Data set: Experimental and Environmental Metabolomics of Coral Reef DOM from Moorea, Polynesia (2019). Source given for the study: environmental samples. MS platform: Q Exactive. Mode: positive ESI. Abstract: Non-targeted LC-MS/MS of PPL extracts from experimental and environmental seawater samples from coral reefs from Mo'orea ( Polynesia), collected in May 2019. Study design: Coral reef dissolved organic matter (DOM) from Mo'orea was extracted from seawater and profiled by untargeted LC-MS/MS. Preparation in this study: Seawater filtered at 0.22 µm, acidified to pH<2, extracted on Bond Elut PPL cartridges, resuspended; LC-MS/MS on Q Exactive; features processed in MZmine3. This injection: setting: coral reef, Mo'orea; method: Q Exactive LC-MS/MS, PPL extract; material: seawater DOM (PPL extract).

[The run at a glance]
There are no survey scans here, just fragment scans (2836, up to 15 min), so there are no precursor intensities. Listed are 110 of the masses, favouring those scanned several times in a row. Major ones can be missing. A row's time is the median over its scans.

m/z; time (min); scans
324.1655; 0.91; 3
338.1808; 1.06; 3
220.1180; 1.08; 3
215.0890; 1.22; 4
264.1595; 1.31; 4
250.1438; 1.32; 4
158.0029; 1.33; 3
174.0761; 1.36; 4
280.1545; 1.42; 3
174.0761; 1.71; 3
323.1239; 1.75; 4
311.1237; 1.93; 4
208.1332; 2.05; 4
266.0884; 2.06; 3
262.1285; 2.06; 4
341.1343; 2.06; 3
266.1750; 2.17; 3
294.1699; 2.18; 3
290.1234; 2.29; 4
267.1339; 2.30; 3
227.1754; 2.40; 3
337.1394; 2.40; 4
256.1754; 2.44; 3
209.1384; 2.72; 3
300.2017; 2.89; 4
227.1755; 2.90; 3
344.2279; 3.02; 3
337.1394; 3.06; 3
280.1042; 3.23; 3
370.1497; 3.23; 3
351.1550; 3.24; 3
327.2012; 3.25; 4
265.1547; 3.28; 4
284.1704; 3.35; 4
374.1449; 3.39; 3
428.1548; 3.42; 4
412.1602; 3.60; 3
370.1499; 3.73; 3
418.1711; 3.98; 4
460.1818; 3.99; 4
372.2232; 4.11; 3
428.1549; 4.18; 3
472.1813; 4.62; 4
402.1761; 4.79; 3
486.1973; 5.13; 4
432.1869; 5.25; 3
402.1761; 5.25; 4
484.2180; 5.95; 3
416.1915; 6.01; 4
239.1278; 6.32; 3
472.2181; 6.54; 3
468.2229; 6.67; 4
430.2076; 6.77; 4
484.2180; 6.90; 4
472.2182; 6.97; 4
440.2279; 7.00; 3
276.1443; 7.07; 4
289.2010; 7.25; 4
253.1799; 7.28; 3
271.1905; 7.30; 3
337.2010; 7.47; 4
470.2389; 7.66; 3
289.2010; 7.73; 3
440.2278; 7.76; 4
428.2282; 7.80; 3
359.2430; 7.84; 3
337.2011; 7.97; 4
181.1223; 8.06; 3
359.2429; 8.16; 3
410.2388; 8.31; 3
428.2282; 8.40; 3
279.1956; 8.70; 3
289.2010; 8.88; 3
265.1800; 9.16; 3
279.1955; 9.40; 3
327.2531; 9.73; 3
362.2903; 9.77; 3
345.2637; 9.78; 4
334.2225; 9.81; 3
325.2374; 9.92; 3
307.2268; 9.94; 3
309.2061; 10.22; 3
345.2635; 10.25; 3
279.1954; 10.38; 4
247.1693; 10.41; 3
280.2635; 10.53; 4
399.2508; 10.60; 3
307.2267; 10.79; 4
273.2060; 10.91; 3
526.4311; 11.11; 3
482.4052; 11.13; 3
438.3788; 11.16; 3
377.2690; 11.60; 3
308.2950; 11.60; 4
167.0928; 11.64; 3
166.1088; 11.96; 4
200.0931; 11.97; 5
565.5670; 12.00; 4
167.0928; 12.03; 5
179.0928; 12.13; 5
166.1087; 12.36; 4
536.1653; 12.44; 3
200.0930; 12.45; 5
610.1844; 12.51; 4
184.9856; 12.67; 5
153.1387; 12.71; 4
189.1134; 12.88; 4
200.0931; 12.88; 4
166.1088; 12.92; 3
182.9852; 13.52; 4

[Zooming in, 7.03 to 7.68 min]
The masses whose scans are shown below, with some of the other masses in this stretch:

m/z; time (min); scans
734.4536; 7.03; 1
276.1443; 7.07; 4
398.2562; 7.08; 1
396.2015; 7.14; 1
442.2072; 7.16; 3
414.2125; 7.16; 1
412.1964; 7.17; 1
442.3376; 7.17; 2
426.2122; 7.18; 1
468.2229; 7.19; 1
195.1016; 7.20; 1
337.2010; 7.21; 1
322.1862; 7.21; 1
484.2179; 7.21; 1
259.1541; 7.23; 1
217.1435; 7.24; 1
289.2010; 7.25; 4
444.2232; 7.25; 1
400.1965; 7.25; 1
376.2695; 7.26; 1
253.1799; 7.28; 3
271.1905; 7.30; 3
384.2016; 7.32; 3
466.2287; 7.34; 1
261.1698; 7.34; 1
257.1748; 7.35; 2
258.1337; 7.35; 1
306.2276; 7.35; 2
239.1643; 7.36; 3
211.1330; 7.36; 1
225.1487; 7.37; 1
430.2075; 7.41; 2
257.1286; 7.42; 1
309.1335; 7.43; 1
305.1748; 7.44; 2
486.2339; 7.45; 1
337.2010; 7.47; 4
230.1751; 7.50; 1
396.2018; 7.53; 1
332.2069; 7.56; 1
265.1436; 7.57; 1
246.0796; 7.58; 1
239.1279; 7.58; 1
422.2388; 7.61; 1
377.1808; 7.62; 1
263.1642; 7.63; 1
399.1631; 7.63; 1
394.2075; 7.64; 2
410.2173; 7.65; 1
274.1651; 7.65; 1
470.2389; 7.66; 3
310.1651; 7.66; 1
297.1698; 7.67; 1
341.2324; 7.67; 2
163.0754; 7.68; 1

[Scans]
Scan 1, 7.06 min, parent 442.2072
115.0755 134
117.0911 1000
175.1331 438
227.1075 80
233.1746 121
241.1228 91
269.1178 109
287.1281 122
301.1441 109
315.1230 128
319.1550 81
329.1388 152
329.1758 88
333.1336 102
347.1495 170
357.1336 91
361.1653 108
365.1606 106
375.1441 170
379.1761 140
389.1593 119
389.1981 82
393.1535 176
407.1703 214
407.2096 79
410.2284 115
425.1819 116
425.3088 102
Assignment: C21H32NO9+; most likely C21H28O9 as [M+NH4]+. No structure assigned. Confidence 0.95.
Fragment ions: 425.1819 C21H29O9+; 407.1703 C21H27O8+; 389.1593 C21H25O7+; 379.1761 C20H27O7+; 375.1441 C20H23O7+; 365.1606 C19H25O7+; 361.1653 C20H25O6+; 357.1336 C20H21O6+; 347.1495 C19H23O6+; 333.1336 C18H21O6+; 329.1758 C20H25O4+; 329.1388 C19H21O5+; 319.1550 C18H23O5+; 315.1230 C18H19O5+; 301.1441 C18H21O4+; 241.1228 C16H17O2+; 233.1746 C12H25O4+; 227.1075 C15H15O2+; 175.1331 C9H19O3+; 117.0911 C6H13O2+; 115.0755 C6H11O2+

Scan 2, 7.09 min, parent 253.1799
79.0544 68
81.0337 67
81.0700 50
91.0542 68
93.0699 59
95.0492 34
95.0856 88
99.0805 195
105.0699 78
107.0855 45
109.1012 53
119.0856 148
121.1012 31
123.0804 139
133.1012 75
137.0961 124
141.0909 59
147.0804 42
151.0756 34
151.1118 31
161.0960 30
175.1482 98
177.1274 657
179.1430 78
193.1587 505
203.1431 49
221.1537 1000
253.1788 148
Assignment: Composition C15H25O3+; not identified further. Confidence 1.00.
Fragment ions: 253.1788 C15H25O3+ precursor; 221.1537 C14H21O2+; 203.1431 C14H19O+; 193.1587 C13H21O+; 179.1430 C12H19O+; 177.1274 C12H17O+; 175.1482 C13H19+; 141.0909 C8H13O2+; 137.0961 C9H13O+; 133.1012 C10H13+; 123.0804 C8H11O+; 119.0856 C9H11+; 109.1012 C8H13+; 107.0855 C8H11+; 105.0699 C8H9+; 99.0805 C6H11O+; 95.0856 C7H11+; 93.0699 C7H9+; 91.0542 C7H7+; 81.0700 C6H9+; 81.0337 C5H5O+; 79.0544 C6H7+

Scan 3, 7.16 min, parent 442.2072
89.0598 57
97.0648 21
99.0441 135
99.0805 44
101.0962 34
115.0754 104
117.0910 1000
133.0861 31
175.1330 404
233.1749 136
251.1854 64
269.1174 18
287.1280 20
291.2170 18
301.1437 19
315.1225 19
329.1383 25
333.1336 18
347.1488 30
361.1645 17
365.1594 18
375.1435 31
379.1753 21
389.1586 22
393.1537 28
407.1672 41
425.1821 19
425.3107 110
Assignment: Tentative composition C21H32NO9+. Confidence 0.77.
Fragment ions: 251.1854 C12H27O5+; 233.1749 C12H25O4+; 175.1330 C9H19O3+; 117.0910 C6H13O2+; 115.0754 C6H11O2+; 99.0805 C6H11O+; 99.0441 C5H7O2+; 89.0598 C4H9O2+

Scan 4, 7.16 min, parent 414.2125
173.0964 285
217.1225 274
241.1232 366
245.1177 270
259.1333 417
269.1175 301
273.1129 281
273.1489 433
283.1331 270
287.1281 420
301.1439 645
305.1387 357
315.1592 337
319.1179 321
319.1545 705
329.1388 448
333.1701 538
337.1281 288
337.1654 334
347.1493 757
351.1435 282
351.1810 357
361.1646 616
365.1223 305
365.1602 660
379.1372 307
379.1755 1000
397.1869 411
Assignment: C20H32NO8+; most likely C20H28O8 as [M+NH4]+. No structure assigned. Confidence 0.99.
Fragment ions: 397.1869 C20H29O8+; 379.1755 C20H27O7+; 365.1602 C19H25O7+; 361.1646 C20H25O6+; 351.1810 C19H27O6+; 351.1435 C18H23O7+; 347.1493 C19H23O6+; 337.1654 C18H25O6+; 337.1281 C17H21O7+; 333.1701 C19H25O5+; 329.1388 C19H21O5+; 319.1545 C18H23O5+; 319.1179 C17H19O6+; 315.1592 C19H23O4+; 305.1387 C17H21O5+; 301.1439 C18H21O4+; 287.1281 C17H19O4+; 283.1331 C18H19O3+; 273.1489 C17H21O3+; 269.1175 C17H17O3+; 217.1225 C14H17O2+; 173.0964 C12H13O+

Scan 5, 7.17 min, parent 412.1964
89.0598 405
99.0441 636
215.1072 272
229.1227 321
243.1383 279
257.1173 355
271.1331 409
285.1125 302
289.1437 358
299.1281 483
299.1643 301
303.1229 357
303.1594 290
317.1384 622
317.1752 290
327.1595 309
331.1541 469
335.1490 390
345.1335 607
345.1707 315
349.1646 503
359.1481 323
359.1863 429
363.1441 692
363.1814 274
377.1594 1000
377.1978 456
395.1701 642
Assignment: C20H30NO8+; most likely C20H26O8 as [M+NH4]+. No structure assigned. Confidence 0.97.
Fragment ions: 395.1701 C20H27O8+; 377.1594 C20H25O7+; 363.1441 C19H23O7+; 359.1481 C20H23O6+; 349.1646 C19H25O6+; 345.1335 C19H21O6+; 335.1490 C18H23O6+; 331.1541 C19H23O5+; 317.1752 C19H25O4+; 317.1384 C18H21O5+; 303.1594 C18H23O4+; 303.1229 C17H19O5+; 299.1643 C19H23O3+; 299.1281 C18H19O4+; 289.1437 C17H21O4+; 285.1125 C17H17O4+; 271.1331 C17H19O3+; 243.1383 C16H19O2+; 229.1227 C15H17O2+; 215.1072 C14H15O2+; 99.0441 C5H7O2+; 89.0598 C4H9O2+

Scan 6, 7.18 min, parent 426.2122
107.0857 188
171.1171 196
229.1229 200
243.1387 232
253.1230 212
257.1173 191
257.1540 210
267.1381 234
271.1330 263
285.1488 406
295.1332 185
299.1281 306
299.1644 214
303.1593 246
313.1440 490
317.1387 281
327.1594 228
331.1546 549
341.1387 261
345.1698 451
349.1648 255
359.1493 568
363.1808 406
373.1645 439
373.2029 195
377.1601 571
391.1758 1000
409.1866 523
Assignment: C21H32NO8+; most likely C21H28O8 as [M+NH4]+. No structure assigned. Confidence 0.97.
Fragment ions: 409.1866 C21H29O8+; 391.1758 C21H27O7+; 377.1601 C20H25O7+; 373.1645 C21H25O6+; 363.1808 C20H27O6+; 359.1493 C20H23O6+; 349.1648 C19H25O6+; 345.1698 C20H25O5+; 341.1387 C20H21O5+; 331.1546 C19H23O5+; 327.1594 C20H23O4+; 317.1387 C18H21O5+; 313.1440 C19H21O4+; 303.1593 C18H23O4+; 299.1644 C19H23O3+; 299.1281 C18H19O4+; 295.1332 C19H19O3+; 285.1488 C18H21O3+; 267.1381 C18H19O2+; 257.1540 C17H21O2+; 243.1387 C16H19O2+; 229.1229 C15H17O2+; 171.1171 C13H15+; 107.0857 C8H11+

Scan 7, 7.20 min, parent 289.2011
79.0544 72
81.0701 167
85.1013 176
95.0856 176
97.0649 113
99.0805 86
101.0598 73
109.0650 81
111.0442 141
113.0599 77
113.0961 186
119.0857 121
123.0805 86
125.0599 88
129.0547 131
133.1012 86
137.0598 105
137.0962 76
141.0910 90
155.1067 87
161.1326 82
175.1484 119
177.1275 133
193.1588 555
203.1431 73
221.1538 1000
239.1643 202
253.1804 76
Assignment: C15H29O5+; most likely C15H28O5 as [M+H]+. No structure assigned. Confidence 0.99.
Fragment ions: 253.1804 C15H25O3+; 239.1643 C14H23O3+; 221.1538 C14H21O2+; 203.1431 C14H19O+; 193.1588 C13H21O+; 177.1275 C12H17O+; 175.1484 C13H19+; 161.1326 C12H17+; 155.1067 C9H15O2+; 141.0910 C8H13O2+; 137.0962 C9H13O+; 137.0598 C8H9O2+; 133.1012 C10H13+; 129.0547 C6H9O3+; 125.0599 C7H9O2+; 123.0805 C8H11O+; 119.0857 C9H11+; 113.0961 C7H13O+; 113.0599 C6H9O2+; 111.0442 C6H7O2+; 109.0650 C7H9O+; 101.0598 C5H9O2+; 99.0805 C6H11O+; 97.0649 C6H9O+; 95.0856 C7H11+; 85.1013 C6H13+; 81.0701 C6H9+; 79.0544 C6H7+

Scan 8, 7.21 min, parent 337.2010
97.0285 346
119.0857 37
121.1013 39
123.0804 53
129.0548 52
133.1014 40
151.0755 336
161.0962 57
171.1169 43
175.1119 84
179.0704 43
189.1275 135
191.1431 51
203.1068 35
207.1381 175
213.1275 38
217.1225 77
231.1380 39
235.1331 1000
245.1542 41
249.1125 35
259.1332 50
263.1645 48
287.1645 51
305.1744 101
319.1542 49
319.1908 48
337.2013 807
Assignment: Composition C19H29O5+; not identified further. Confidence 1.00.
Fragment ions: 337.2013 C19H29O5+ precursor; 319.1908 C19H27O4+; 305.1744 C18H25O4+; 287.1645 C18H23O3+; 263.1645 C16H23O3+; 259.1332 C16H19O3+; 245.1542 C16H21O2+; 235.1331 C14H19O3+; 217.1225 C14H17O2+; 207.1381 C13H19O2+; 191.1431 C13H19O+; 189.1275 C13H17O+; 179.0704 C10H11O3+; 175.1119 C12H15O+; 171.1169 C13H15+; 161.0962 C11H13O+; 151.0755 C9H11O2+; 133.1014 C10H13+; 129.0548 C6H9O3+; 123.0804 C8H11O+; 97.0285 C5H5O2+

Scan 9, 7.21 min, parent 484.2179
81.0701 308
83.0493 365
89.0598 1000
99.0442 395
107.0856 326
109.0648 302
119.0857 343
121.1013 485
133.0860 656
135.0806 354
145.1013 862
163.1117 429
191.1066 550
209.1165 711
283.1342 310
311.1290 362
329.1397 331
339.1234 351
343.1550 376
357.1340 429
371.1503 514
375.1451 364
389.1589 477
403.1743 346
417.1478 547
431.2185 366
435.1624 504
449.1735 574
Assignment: Composition C23H34NO10+; not identified further. Confidence 0.99.
Fragment ions: 403.1743 C22H27O7+; 389.1589 C21H25O7+; 375.1451 C20H23O7+; 371.1503 C21H23O6+; 357.1340 C20H21O6+; 343.1550 C20H23O5+; 339.1234 C20H19O5+; 209.1165 C12H17O3+; 191.1066 C12H15O2+; 163.1117 C11H15O+; 145.1013 C11H13+; 135.0806 C9H11O+; 133.0860 C6H13O3+; 121.1013 C9H13+; 119.0857 C9H11+; 109.0648 C7H9O+; 107.0856 C8H11+; 99.0442 C5H7O2+; 89.0598 C4H9O2+; 83.0493 C5H7O+; 81.0701 C6H9+

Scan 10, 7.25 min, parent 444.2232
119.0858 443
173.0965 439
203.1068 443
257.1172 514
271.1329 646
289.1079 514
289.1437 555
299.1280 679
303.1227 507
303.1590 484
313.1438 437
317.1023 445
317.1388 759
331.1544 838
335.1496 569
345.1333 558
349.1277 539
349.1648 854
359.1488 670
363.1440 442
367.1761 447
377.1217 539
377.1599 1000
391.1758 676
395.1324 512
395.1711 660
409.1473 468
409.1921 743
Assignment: C21H34NO9+; most likely C21H30O9 as [M+NH4]+. No structure assigned. Confidence 0.93.
Fragment ions: 395.1711 C20H27O8+; 391.1758 C21H27O7+; 377.1599 C20H25O7+; 367.1761 C19H27O7+; 363.1440 C19H23O7+; 359.1488 C20H23O6+; 349.1648 C19H25O6+; 349.1277 C18H21O7+; 345.1333 C19H21O6+; 335.1496 C18H23O6+; 331.1544 C19H23O5+; 317.1388 C18H21O5+; 313.1438 C19H21O4+; 303.1590 C18H23O4+; 299.1280 C18H19O4+; 203.1068 C13H15O2+; 173.0965 C12H13O+; 119.0858 C9H11+

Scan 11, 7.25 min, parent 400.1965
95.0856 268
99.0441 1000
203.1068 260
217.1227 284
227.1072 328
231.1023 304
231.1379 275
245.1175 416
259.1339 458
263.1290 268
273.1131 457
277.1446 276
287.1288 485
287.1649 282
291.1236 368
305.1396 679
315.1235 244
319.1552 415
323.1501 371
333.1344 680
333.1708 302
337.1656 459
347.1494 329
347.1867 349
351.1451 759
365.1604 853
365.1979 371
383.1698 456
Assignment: C19H30NO8+; most likely C19H26O8 as [M+NH4]+. No structure assigned. Confidence 0.99.
Fragment ions: 383.1698 C19H27O8+; 365.1604 C19H25O7+; 351.1451 C18H23O7+; 347.1494 C19H23O6+; 337.1656 C18H25O6+; 333.1344 C18H21O6+; 323.1501 C17H23O6+; 319.1552 C18H23O5+; 315.1235 C18H19O5+; 291.1236 C16H19O5+; 287.1649 C18H23O3+; 287.1288 C17H19O4+; 277.1446 C16H21O4+; 273.1131 C16H17O4+; 263.1290 C15H19O4+; 259.1339 C16H19O3+; 231.1379 C15H19O2+; 217.1227 C14H17O2+; 203.1068 C13H15O2+; 99.0441 C5H7O2+; 95.0856 C7H11+

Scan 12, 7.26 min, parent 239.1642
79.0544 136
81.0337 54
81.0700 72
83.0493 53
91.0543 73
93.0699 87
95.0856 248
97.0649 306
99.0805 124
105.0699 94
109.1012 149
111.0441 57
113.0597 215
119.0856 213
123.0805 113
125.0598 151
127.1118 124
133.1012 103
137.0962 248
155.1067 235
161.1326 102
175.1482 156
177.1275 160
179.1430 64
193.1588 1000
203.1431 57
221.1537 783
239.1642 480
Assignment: Composition C14H23O3+; not identified further. Confidence 1.00.
Fragment ions: 239.1642 C14H23O3+ precursor; 221.1537 C14H21O2+; 203.1431 C14H19O+; 193.1588 C13H21O+; 179.1430 C12H19O+; 177.1275 C12H17O+; 175.1482 C13H19+; 161.1326 C12H17+; 155.1067 C9H15O2+; 137.0962 C9H13O+; 133.1012 C10H13+; 127.1118 C8H15O+; 125.0598 C7H9O2+; 123.0805 C8H11O+; 119.0856 C9H11+; 113.0597 C6H9O2+; 111.0441 C6H7O2+; 109.1012 C8H13+; 105.0699 C8H9+; 99.0805 C6H11O+; 97.0649 C6H9O+; 95.0856 C7H11+; 93.0699 C7H9+; 91.0543 C7H7+; 83.0493 C5H7O+; 81.0700 C6H9+; 81.0337 C5H5O+; 79.0544 C6H7+

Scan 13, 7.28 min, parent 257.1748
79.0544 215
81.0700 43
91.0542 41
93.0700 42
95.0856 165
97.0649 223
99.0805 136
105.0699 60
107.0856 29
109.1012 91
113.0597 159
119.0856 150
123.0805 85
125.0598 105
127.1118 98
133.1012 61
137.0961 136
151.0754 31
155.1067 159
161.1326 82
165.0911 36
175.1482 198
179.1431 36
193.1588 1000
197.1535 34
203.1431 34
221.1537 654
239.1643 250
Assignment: Composition C14H25O4+; not identified further. Confidence 1.00.
Fragment ions: 239.1643 C14H23O3+; 221.1537 C14H21O2+; 193.1588 C13H21O+; 175.1482 C13H19+; 161.1326 C12H17+; 155.1067 C9H15O2+; 137.0961 C9H13O+; 133.1012 C10H13+; 127.1118 C8H15O+; 125.0598 C7H9O2+; 123.0805 C8H11O+; 119.0856 C9H11+; 113.0597 C6H9O2+; 109.1012 C8H13+; 105.0699 C8H9+; 99.0805 C6H11O+; 97.0649 C6H9O+; 95.0856 C7H11+; 93.0700 C7H9+; 91.0542 C7H7+; 81.0700 C6H9+; 79.0544 C6H7+

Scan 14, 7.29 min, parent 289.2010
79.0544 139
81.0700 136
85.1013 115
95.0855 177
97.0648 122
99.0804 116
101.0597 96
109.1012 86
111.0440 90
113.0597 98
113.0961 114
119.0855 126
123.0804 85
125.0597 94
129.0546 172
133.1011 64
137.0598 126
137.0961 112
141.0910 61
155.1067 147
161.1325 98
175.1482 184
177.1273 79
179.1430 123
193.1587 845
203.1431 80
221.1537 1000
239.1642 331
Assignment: C15H29O5+; most likely C15H28O5 as [M+H]+. No structure assigned. Confidence 1.00.
Fragment ions: 239.1642 C14H23O3+; 221.1537 C14H21O2+; 203.1431 C14H19O+; 193.1587 C13H21O+; 179.1430 C12H19O+; 177.1273 C12H17O+; 175.1482 C13H19+; 161.1325 C12H17+; 155.1067 C9H15O2+; 141.0910 C8H13O2+; 137.0961 C9H13O+; 137.0598 C8H9O2+; 133.1011 C10H13+; 129.0546 C6H9O3+; 125.0597 C7H9O2+; 123.0804 C8H11O+; 119.0855 C9H11+; 113.0961 C7H13O+; 113.0597 C6H9O2+; 111.0440 C6H7O2+; 109.1012 C8H13+; 101.0597 C5H9O2+; 99.0804 C6H11O+; 97.0648 C6H9O+; 95.0855 C7H11+; 85.1013 C6H13+; 81.0700 C6H9+; 79.0544 C6H7+

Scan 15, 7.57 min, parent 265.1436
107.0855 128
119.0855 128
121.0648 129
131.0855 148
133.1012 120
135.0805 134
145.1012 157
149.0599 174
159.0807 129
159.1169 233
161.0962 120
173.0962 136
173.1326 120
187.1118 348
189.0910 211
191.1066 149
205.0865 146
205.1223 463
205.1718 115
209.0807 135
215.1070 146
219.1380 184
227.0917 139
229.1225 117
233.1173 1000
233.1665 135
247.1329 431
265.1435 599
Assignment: Composition C15H21O4+; not identified further. Confidence 1.00.
Fragment ions: 265.1435 C15H21O4+ precursor; 247.1329 C15H19O3+; 233.1173 C14H17O3+; 229.1225 C15H17O2+; 219.1380 C14H19O2+; 215.1070 C14H15O2+; 209.0807 C11H13O4+; 205.1223 C13H17O2+; 205.0865 C12H13O3+; 191.1066 C12H15O2+; 189.0910 C12H13O2+; 187.1118 C13H15O+; 173.1326 C13H17+; 173.0962 C12H13O+; 161.0962 C11H13O+; 159.1169 C12H15+; 159.0807 C11H11O+; 149.0599 C9H9O2+; 145.1012 C11H13+; 135.0805 C9H11O+; 133.1012 C10H13+; 131.0855 C10H11+; 121.0648 C8H9O+; 119.0855 C9H11+; 107.0855 C8H11+

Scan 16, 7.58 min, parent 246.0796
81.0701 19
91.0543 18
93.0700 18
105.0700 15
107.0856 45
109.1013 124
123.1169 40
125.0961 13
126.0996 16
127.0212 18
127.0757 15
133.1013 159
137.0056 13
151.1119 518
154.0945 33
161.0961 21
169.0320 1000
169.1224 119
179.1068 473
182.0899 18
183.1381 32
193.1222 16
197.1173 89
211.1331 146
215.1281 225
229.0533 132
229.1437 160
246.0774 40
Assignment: Precursor loses NH3 to 229.0533. Small ions: 151.1119 C10H15O+, 109.1013 C8H13+.

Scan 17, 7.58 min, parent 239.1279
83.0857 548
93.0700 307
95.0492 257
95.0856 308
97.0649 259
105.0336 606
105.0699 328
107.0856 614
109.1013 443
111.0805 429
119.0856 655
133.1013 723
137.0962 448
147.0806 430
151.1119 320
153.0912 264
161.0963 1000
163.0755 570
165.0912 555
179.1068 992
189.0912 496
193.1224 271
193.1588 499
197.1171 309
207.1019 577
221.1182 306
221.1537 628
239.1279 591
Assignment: Composition C13H19O4+; not identified further. Confidence 1.00.
Fragment ions: 239.1279 C13H19O4+ precursor; 221.1182 C13H17O3+; 207.1019 C12H15O3+; 197.1171 C11H17O3+; 193.1224 C12H17O2+; 189.0912 C12H13O2+; 179.1068 C11H15O2+; 165.0912 C10H13O2+; 163.0755 C10H11O2+; 161.0963 C11H13O+; 153.0912 C9H13O2+; 151.1119 C10H15O+; 147.0806 C10H11O+; 137.0962 C9H13O+; 133.1013 C10H13+; 119.0856 C9H11+; 111.0805 C7H11O+; 109.1013 C8H13+; 107.0856 C8H11+; 105.0699 C8H9+; 105.0336 C7H5O+; 97.0649 C6H9O+; 95.0856 C7H11+; 95.0492 C6H7O+; 93.0700 C7H9+; 83.0857 C6H11+

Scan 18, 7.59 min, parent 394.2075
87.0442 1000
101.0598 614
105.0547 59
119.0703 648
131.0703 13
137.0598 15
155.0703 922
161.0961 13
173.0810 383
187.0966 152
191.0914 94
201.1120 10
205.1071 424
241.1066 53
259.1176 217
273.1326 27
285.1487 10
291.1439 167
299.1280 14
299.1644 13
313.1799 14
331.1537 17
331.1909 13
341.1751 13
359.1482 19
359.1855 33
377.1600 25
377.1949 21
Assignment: C17H32NO9+; most likely C17H28O9 as [M+NH4]+. No structure assigned. Confidence 1.00.
Fragment ions: 291.1439 C13H23O7+; 259.1176 C12H19O6+; 205.1071 C9H17O5+; 191.0914 C8H15O5+; 187.0966 C9H15O4+; 173.0810 C8H13O4+; 155.0703 C8H11O3+; 119.0703 C5H11O3+; 105.0547 C4H9O3+; 101.0598 C5H9O2+; 87.0442 C4H7O2+

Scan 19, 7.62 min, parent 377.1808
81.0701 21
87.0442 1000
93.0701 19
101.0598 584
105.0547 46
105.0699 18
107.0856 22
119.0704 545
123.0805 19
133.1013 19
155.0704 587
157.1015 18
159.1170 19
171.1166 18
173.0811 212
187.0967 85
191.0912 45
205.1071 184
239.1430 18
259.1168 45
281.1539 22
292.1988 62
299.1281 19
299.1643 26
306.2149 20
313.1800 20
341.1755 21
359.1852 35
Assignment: Elutes with scan 18, and together they fit one molecule, C17H28O9, as [M+NH4]+ there and [M+H]+ here. The ion is then C17H29O9+.
Fragment ions: 259.1168 C12H19O6+; 205.1071 C9H17O5+; 191.0912 C8H15O5+; 187.0967 C9H15O4+; 173.0811 C8H13O4+; 155.0704 C8H11O3+; 119.0704 C5H11O3+; 105.0547 C4H9O3+; 101.0598 C5H9O2+; 87.0442 C4H7O2+

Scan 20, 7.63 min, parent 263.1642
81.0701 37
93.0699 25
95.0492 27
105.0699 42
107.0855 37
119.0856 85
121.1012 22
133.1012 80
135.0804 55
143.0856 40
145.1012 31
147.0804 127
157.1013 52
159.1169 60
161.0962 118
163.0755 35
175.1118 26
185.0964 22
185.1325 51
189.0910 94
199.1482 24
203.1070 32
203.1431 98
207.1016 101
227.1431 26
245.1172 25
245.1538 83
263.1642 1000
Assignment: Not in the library, but it fragments like Damsin (C=C1C(=O)OC2C1CCC(C)C1CCC(=O)C12C) offset by +14.0157 = +CH2. Ion C16H23O3+, neutral C16H22O3. Treat the relationship as a lead only.
Fragment ions: 263.1642 C16H23O3+ precursor; 245.1538 C16H21O2+; 227.1431 C16H19O+; 203.1431 C14H19O+; 203.1070 C13H15O2+; 199.1482 C15H19+; 189.0910 C12H13O2+; 185.1325 C14H17+; 185.0964 C13H13O+; 175.1118 C12H15O+; 161.0962 C11H13O+; 159.1169 C12H15+; 157.1013 C12H13+; 147.0804 C10H11O+; 145.1012 C11H13+; 143.0856 C11H11+; 135.0804 C9H11O+; 133.1012 C10H13+; 121.1012 C9H13+; 119.0856 C9H11+; 107.0855 C8H11+; 105.0699 C8H9+; 93.0699 C7H9+; 81.0701 C6H9+

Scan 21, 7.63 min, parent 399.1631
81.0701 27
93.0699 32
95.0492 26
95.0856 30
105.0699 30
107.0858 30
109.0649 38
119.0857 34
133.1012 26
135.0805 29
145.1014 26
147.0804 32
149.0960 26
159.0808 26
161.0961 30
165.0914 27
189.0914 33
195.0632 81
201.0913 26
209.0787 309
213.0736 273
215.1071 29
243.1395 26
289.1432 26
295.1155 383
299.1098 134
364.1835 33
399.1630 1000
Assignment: Comes out with scan 18, and the two masses fit one molecule, C17H28O9, as [M+NH4]+ there and [M+Na]+ here. So this ion is probably C17H28NaO9+.
Candidates for C17H28O9 [M+Na]+, with the chance of each: 0.15 COC(=O)CC(C)OC(=O)CC(C)OC(=O)CC(C)OC(=O)CC(C)O (in silico); 0.85 something else
Fragment ions: 399.1630 C17H28NaO9+ precursor; 299.1098 C12H20NaO7+; 295.1155 C13H20NaO6+; 215.1071 C14H15O2+; 213.0736 C8H14NaO5+; 209.0787 C9H14NaO4+; 201.0913 C13H13O2+; 195.0632 C8H12NaO4+; 189.0914 C12H13O2+; 165.0914 C10H13O2+; 161.0961 C11H13O+; 159.0808 C11H11O+; 149.0960 C10H13O+; 147.0804 C10H11O+; 145.1014 C11H13+; 135.0805 C9H11O+; 133.1012 C10H13+; 119.0857 C9H11+; 109.0649 C7H9O+; 107.0858 C8H11+; 105.0699 C8H9+; 95.0856 C7H11+; 95.0492 C6H7O+; 93.0699 C7H9+; 81.0701 C6H9+

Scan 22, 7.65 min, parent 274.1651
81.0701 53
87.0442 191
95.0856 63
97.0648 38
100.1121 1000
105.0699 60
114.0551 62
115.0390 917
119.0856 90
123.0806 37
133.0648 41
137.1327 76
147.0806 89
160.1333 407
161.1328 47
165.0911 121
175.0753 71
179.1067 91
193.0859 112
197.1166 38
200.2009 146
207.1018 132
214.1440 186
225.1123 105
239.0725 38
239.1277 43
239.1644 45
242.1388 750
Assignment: C13H24NO5+; most likely C13H23NO5 as [M+H]+. No structure assigned. Confidence 0.97.
Fragment ions: 242.1388 C12H20NO4+; 239.1277 C13H19O4+; 225.1123 C12H17O4+; 214.1440 C11H20NO3+; 207.1018 C12H15O3+; 193.0859 C11H13O3+; 179.1067 C11H15O2+; 175.0753 C11H11O2+; 165.0911 C10H13O2+; 161.1328 C12H17+; 160.1333 C8H18NO2+; 147.0806 C10H11O+; 137.1327 C10H17+; 133.0648 C9H9O+; 119.0856 C9H11+; 115.0390 C5H7O3+; 114.0551 C5H8NO2+; 105.0699 C8H9+; 100.1121 C6H14N+; 95.0856 C7H11+; 87.0442 C4H7O2+; 81.0701 C6H9+

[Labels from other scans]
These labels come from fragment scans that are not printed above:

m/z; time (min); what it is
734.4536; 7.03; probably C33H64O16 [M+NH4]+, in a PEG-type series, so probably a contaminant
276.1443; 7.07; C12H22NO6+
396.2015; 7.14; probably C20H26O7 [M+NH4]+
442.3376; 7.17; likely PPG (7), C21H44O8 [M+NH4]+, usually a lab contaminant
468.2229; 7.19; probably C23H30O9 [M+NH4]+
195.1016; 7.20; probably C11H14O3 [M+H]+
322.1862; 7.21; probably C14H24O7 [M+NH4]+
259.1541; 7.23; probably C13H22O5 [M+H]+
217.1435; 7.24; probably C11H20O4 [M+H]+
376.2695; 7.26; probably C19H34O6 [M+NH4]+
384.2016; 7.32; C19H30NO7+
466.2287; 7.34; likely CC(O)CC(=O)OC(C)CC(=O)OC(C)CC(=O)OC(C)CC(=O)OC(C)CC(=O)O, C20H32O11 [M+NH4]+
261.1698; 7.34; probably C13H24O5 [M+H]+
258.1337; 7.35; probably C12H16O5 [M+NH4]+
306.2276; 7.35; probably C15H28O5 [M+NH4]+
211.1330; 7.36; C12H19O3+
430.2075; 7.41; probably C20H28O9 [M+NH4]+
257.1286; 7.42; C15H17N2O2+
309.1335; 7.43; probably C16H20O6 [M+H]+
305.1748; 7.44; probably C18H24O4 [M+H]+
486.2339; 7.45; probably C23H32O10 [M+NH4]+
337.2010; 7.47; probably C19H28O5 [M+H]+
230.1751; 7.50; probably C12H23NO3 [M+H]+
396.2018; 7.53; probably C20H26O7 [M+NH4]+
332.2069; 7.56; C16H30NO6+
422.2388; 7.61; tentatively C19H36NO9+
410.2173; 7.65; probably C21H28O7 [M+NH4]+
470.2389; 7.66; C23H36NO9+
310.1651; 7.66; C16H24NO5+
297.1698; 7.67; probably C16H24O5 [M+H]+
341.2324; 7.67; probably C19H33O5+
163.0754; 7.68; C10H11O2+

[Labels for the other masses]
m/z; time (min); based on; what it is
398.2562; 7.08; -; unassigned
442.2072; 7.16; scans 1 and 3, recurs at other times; probably C21H28O9 [M+NH4]+ (perhaps background, or a peak's tail)
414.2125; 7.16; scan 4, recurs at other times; probably C20H28O8 [M+NH4]+ (perhaps background, or a peak's tail)
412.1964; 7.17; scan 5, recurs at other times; probably C20H26O8 [M+NH4]+ (perhaps background, or a peak's tail)
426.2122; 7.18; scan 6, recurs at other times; probably C21H28O8 [M+NH4]+ (perhaps background, or a peak's tail)
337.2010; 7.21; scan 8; C19H29O5+
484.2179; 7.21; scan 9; C23H34NO10+
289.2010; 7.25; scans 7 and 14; probably C15H28O5 [M+H]+
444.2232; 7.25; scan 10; probably C21H30O9 [M+NH4]+
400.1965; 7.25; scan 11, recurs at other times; probably C19H26O8 [M+NH4]+ (perhaps background, or a peak's tail)
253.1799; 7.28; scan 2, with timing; probably [M+H-2H2O]+ of the molecule that gives 289.2010 (C15H28O5)
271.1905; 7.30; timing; probably [M+H-H2O]+ of the molecule that gives 289.2010 (C15H28O5)
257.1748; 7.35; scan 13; C14H25O4+
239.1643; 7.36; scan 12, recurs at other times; C14H23O3+ (perhaps background, or a peak's tail)
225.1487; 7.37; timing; probably [M+H-2H2O]+ of the molecule that gives 261.1698 (C13H24O5)
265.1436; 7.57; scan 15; C15H21O4+
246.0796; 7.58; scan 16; unassigned
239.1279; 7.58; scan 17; C13H19O4+
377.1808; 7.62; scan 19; probably C17H28O9 [M+H]+
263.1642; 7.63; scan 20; C16H23O3+
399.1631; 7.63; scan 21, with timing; probably [M+Na]+ of the molecule that gives 377.1808 (C17H28O9)
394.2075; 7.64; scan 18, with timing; probably [M+NH4]+ of the molecule that gives 377.1808 (C17H28O9)
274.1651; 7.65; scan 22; probably C13H23NO5 [M+H]+

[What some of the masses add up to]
- At 7.25 min, 3 masses probably come from one molecule, C15H28O5: 289.2010 [M+H]+, 271.1905 [M+H-H2O]+ and 253.1799 [M+H-2H2O]+.
- At 7.34 min, 2 masses probably come from one molecule, C13H24O5: 261.1698 [M+H]+ and 225.1487 [M+H-2H2O]+.
- At 7.62 min, 3 masses probably come from one molecule, C17H28O9: 377.1808 [M+H]+, 399.1631 [M+Na]+ and 394.2075 [M+NH4]+.